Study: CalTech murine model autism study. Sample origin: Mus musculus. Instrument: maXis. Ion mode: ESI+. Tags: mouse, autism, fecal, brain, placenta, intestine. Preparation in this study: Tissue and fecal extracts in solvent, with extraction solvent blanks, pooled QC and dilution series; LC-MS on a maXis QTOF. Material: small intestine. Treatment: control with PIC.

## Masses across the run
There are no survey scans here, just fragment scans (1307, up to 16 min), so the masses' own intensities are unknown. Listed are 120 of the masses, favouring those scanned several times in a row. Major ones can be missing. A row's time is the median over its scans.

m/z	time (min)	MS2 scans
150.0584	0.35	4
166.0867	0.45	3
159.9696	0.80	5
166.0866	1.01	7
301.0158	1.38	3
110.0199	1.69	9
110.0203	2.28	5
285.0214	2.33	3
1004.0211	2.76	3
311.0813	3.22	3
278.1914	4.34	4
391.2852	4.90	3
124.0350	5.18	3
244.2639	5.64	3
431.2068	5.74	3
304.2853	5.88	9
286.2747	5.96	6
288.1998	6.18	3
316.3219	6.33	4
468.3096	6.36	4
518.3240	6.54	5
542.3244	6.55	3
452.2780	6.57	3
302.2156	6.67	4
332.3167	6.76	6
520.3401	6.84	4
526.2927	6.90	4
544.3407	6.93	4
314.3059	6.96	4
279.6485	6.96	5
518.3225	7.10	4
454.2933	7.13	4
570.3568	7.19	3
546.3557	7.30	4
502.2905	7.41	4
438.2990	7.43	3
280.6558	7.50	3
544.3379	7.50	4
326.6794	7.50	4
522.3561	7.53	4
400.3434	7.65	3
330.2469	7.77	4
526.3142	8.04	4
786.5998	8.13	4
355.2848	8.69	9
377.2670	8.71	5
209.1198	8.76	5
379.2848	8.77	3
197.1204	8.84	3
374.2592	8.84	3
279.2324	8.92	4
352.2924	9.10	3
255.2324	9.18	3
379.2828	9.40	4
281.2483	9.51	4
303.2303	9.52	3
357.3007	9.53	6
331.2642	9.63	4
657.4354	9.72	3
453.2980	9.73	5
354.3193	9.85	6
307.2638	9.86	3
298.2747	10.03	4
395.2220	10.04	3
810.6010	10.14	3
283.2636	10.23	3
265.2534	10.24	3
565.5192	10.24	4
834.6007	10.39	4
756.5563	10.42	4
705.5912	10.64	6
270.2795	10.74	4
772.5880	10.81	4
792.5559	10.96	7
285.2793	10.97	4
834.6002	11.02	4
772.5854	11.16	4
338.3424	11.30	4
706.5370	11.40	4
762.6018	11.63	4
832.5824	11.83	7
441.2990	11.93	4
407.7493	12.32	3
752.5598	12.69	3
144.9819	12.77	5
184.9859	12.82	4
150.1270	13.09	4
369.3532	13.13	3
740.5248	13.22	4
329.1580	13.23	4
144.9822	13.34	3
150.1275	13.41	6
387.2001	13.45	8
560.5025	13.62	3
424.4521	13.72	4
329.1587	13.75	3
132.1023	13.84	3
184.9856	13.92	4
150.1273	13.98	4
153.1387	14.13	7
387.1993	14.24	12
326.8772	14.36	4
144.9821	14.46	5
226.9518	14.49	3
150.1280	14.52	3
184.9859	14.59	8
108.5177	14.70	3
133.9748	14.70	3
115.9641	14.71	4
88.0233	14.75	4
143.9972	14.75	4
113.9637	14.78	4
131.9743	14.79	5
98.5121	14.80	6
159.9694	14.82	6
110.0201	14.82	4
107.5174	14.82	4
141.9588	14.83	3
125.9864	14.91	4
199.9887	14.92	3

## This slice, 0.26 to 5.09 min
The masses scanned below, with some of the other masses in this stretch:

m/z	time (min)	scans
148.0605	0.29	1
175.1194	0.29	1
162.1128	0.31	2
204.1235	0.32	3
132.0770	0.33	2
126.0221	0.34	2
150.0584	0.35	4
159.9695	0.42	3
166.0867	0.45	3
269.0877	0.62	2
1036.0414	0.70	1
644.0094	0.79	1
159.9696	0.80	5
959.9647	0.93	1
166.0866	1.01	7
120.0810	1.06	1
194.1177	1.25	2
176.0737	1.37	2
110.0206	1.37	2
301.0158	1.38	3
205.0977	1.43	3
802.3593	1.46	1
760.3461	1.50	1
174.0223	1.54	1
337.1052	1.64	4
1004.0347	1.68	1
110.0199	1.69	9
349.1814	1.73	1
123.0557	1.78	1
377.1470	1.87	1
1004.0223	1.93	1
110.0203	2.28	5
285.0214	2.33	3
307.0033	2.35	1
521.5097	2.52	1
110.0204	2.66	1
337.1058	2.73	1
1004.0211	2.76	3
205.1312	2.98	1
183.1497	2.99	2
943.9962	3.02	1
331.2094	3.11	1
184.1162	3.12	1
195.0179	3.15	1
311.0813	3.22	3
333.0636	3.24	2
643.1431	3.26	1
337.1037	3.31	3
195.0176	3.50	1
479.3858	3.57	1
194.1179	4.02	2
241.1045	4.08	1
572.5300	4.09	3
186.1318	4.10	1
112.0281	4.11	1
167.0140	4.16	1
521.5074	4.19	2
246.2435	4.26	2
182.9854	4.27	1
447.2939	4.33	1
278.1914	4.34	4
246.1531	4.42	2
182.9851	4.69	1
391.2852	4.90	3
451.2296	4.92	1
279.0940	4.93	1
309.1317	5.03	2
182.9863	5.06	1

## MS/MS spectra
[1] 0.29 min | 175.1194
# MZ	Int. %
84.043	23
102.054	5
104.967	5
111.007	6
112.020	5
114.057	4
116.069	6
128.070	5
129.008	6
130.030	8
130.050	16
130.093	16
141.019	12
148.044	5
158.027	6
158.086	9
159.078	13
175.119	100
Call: The ion is C6H15N4O2+. A better scan would help confirm this.

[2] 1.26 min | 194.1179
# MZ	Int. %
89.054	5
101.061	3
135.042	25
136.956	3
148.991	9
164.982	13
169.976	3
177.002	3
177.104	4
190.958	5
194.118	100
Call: Ion formula probably C11H16NO2+.

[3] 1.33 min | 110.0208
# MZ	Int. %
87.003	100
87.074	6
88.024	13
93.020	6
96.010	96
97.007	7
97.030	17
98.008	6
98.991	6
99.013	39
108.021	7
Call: Reads as inorganic or metal-containing ion.

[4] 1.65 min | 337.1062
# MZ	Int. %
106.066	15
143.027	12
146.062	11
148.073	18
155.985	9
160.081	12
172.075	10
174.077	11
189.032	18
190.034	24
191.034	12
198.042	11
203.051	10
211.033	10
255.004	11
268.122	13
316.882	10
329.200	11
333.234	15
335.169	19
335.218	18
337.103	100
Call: No annotation.

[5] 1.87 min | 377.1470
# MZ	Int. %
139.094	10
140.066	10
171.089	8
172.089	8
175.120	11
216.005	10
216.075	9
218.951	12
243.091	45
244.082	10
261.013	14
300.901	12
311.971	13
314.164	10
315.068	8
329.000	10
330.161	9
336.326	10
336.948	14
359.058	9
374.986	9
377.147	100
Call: Ion formula probably C17H21N4O6+.

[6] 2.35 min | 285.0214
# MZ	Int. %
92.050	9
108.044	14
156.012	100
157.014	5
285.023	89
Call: Neutral formula C10H9ClN4O2S ([M+H]+); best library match Sulfachloropyridazine, SMILES Nc1ccc(S(=O)(=O)Nc2ccc(Cl)nn2)cc1. Alternative with the same formula: Sulfaclozine (Nc1ccc(S(=O)(=O)Nc2cncc(Cl)n2)cc1). Belongs to Benzenoids > Benzene and substituted derivatives.
Assigned peaks:
  92.050 C6H6N+
  108.044 C6H6NO+
  156.012 C6H6NO2S+
  285.023 C10H10ClN4O2S+ precursor

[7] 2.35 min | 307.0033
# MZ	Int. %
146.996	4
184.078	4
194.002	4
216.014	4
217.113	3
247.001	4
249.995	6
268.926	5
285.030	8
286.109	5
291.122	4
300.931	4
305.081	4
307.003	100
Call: Appears at about the same time as scan 6, and together they fit one molecule, C10H9ClN4O2S, as [M+H]+ there and [M+Na]+ here. The ion is then C10H9ClN4NaO2S+.

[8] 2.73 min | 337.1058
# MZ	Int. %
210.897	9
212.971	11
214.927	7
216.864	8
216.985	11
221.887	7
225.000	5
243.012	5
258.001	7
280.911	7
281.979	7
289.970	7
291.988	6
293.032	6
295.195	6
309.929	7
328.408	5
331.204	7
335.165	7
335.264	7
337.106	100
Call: Ion formula probably C18H18NaO5+. This ion alone may not settle the call.

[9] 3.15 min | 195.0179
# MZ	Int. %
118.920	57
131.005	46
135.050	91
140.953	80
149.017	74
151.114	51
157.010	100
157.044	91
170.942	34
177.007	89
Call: Ion formula probably C11H3N2O2+. Possibly formed in the source.

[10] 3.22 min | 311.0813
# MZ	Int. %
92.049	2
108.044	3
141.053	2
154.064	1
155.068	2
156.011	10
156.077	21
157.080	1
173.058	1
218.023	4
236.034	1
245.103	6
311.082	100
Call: Neutral formula C12H14N4O4S ([M+H]+); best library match Sulfadimethoxine, SMILES c1(N)ccc(S(=O)(=O)Nc2cc(OC)nc(OC)n2)cc1. Could also be Sulfadoxine (COc1ncnc(NS(=O)(=O)c2ccc(N)cc2)c1OC).
Assigned peaks:
  92.049 C6H6N+
  108.044 C6H6NO+
  156.011 C6H6NO2S+
  156.077 C6H10N3O2+
  218.023 C6H8N3O4S+
  245.103 C12H13N4O2+
  311.082 C12H15N4O4S+ precursor

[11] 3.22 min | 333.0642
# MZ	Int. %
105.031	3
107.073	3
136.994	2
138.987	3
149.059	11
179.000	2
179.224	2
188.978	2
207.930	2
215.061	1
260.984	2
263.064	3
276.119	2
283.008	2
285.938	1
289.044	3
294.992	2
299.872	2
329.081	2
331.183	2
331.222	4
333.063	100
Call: Comes out with scan 10, and the two masses fit one molecule, C12H14N4O4S, as [M+H]+ there and [M+Na]+ here. That would make the ion C12H14N4NaO4S+.

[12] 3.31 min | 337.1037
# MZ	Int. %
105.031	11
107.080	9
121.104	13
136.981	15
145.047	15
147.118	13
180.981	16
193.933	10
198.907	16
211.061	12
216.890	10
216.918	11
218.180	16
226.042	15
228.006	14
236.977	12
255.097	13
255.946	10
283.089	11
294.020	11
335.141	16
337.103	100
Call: Ion formula probably C18H18NaO5+. This ion alone may not settle the call.

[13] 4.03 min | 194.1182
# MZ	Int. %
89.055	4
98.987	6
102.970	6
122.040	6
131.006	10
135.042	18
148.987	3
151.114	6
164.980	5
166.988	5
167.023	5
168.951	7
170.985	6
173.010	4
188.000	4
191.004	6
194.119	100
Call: Ion formula probably C11H16NO2+. A better scan would help confirm this.

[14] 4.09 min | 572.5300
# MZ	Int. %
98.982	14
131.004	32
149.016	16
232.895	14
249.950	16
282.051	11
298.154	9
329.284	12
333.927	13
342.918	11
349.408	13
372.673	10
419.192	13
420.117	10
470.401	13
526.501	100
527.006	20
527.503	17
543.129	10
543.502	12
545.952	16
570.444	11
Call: Reads as inorganic or metal-containing ion.

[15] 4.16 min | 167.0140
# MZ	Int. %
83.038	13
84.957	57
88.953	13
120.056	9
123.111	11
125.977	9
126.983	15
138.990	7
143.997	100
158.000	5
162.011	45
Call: Reads as calcium adduct ion (CaC5H7N2O2+). A better scan would help confirm this.

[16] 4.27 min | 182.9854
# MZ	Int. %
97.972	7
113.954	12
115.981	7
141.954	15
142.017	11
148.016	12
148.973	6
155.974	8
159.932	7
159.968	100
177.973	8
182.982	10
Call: Reads as inorganic or metal-containing ion.

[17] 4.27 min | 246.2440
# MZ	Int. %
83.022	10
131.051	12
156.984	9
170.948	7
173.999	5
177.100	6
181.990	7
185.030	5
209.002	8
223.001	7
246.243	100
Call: Ion formula probably C14H32NO2+. A better scan would help confirm this.

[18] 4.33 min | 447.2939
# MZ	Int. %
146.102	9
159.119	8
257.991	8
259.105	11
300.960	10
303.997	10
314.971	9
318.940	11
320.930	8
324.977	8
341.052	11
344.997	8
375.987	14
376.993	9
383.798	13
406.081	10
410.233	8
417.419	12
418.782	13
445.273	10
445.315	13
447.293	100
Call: Ion formula probably C21H44NaO8+. This ion alone may not settle the call. Much of the strong signal is not assigned to this ion.

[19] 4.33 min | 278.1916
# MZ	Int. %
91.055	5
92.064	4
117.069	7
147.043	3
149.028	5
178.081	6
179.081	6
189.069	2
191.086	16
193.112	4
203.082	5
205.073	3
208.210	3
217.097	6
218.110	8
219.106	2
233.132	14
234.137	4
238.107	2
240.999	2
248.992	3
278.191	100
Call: The ion is C20H24N+.

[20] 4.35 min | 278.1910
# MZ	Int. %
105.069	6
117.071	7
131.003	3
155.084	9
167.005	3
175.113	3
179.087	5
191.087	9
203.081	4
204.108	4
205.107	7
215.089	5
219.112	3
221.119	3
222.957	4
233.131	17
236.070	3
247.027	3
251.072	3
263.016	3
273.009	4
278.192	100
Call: The ion is C20H24N+.

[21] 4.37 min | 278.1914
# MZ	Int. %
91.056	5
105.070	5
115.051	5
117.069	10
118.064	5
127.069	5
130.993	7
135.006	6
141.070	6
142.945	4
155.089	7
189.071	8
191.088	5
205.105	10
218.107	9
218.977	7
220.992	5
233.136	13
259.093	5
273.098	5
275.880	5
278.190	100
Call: The ion is C20H24N+.

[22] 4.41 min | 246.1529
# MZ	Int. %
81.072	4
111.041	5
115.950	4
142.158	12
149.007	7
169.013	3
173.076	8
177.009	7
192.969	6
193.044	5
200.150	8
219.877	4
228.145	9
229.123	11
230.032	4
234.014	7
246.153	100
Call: The ion is C12H24NO2S+. A better scan would help confirm this.

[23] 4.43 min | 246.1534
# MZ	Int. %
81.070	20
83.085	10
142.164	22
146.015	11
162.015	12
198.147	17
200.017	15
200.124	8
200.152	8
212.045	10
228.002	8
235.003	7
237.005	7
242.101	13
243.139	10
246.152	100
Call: The ion is C12H24NO2S+. A better scan would help confirm this.

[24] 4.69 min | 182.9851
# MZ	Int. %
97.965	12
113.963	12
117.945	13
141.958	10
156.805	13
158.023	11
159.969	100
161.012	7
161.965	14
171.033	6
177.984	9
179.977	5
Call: Reads as inorganic or metal-containing ion.

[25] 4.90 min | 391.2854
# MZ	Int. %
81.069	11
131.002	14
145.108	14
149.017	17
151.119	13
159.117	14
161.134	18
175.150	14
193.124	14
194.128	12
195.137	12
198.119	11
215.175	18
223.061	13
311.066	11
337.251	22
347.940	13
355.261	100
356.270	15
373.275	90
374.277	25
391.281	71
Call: Neutral losses: H2O to 373.275. Fragments with one fitting formula: 159.117 C12H15+, 145.108 C5H13N4O+, 81.069 C6H9+.

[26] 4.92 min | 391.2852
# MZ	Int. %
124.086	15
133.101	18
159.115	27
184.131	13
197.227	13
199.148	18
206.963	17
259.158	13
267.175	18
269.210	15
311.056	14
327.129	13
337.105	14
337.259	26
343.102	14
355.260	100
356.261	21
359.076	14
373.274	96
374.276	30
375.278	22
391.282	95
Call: The ion is C24H39O4+.

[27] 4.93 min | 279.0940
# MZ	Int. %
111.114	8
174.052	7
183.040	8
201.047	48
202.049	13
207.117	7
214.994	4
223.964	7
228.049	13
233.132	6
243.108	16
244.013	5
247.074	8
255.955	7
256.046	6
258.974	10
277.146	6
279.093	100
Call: [M+H]+ of C18H15OP; best candidate, uncertain: Triphenylphosphine oxide, O=P(c1ccccc1)(c1ccccc1)c1ccccc1.

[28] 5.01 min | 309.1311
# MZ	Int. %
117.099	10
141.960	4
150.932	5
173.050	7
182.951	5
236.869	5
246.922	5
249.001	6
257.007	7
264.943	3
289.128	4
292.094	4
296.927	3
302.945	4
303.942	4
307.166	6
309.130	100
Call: The ion is C14H22NaO6+. This ion alone may not settle the call.

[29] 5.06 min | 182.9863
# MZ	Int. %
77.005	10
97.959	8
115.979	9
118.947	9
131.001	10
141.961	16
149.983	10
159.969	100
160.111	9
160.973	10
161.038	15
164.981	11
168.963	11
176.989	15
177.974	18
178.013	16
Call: Reads as inorganic or metal-containing ion.

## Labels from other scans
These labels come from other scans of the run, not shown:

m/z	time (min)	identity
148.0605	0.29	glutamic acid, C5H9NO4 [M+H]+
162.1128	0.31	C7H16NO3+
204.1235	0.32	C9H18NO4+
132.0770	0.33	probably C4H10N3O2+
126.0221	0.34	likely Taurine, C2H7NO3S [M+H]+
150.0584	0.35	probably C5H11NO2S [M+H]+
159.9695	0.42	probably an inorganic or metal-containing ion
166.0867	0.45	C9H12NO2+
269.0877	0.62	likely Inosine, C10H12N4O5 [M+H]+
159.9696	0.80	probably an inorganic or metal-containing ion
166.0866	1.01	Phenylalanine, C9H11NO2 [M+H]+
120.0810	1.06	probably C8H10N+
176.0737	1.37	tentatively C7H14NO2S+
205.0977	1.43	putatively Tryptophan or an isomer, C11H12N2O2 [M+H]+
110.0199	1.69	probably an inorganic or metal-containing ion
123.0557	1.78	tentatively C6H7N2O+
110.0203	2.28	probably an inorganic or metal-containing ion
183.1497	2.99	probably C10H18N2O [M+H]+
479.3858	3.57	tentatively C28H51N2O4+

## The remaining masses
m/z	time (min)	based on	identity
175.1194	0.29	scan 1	probably C6H15N4O2+
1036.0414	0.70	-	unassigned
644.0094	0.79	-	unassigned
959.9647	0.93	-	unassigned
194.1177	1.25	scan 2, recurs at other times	tentatively C11H16NO2+ (perhaps background, or a peak's tail)
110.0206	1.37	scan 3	probably an inorganic or metal-containing ion
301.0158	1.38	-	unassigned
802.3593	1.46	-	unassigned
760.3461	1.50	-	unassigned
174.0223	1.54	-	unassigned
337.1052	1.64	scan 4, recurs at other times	unassigned (perhaps background, or a peak's tail)
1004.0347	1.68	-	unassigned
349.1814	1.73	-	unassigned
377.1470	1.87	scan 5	tentatively C17H21N4O6+
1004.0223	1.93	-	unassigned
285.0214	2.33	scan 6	putatively Sulfachloropyridazine or an isomer, C10H9ClN4O2S [M+H]+, often an added standard
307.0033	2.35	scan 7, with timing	probably [M+Na]+ of the molecule that gives 285.0214 (putatively Sulfachloropyridazine or an isomer), often an added standard
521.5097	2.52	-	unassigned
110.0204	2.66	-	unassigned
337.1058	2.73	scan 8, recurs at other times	tentatively C18H18NaO5+ (perhaps background, or a peak's tail)
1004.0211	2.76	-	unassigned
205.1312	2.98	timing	probably [M+Na]+ of the molecule that gives 183.1497 (C10H18N2O)
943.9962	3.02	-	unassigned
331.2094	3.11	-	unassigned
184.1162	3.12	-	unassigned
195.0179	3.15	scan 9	tentatively C11H3N2O2+
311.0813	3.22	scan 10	putatively Sulfadimethoxine or an isomer, C12H14N4O4S [M+H]+, often an added standard
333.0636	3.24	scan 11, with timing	probably [M+Na]+ of the molecule that gives 311.0813 (putatively Sulfadimethoxine or an isomer), often an added standard
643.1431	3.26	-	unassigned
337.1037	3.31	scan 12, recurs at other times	tentatively C18H18NaO5+ (perhaps background, or a peak's tail)
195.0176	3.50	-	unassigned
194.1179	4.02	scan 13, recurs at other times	tentatively C11H16NO2+ (perhaps background, or a peak's tail)
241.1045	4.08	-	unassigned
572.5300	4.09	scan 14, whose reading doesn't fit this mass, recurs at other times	unassigned (perhaps background, or a peak's tail)
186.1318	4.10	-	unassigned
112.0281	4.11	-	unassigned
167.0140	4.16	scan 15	probably a calcium adduct ion
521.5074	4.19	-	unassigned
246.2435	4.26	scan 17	tentatively C14H32NO2+
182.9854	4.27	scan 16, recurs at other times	probably an inorganic or metal-containing ion (perhaps background, or a peak's tail)
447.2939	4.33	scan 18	tentatively C21H44NaO8+ (the spectrum may be mixed)
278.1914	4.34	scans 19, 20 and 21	probably C20H24N+
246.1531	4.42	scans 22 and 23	probably C12H24NO2S+
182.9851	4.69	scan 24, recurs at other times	probably an inorganic or metal-containing ion (perhaps background, or a peak's tail)
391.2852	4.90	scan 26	probably C24H39O4+
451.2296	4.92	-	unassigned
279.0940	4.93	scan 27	tentatively Triphenylphosphine oxide, C18H15OP [M+H]+, usually a lab contaminant
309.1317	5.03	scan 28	probably C14H22NaO6+
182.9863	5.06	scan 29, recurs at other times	probably an inorganic or metal-containing ion (perhaps background, or a peak's tail)

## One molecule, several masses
- At 2.33 min, 2 masses probably come from one molecule, putatively Sulfachloropyridazine or an isomer (C10H9ClN4O2S), often an added standard: 285.0214 [M+H]+ and 307.0033 [M+Na]+.
- At 2.99 min, 2 masses probably come from one molecule, C10H18N2O: 183.1497 [M+H]+ and 205.1312 [M+Na]+.
- At 3.22 min, 2 masses probably come from one molecule, putatively Sulfadimethoxine or an isomer (C12H14N4O4S), often an added standard: 311.0813 [M+H]+ and 333.0636 [M+Na]+.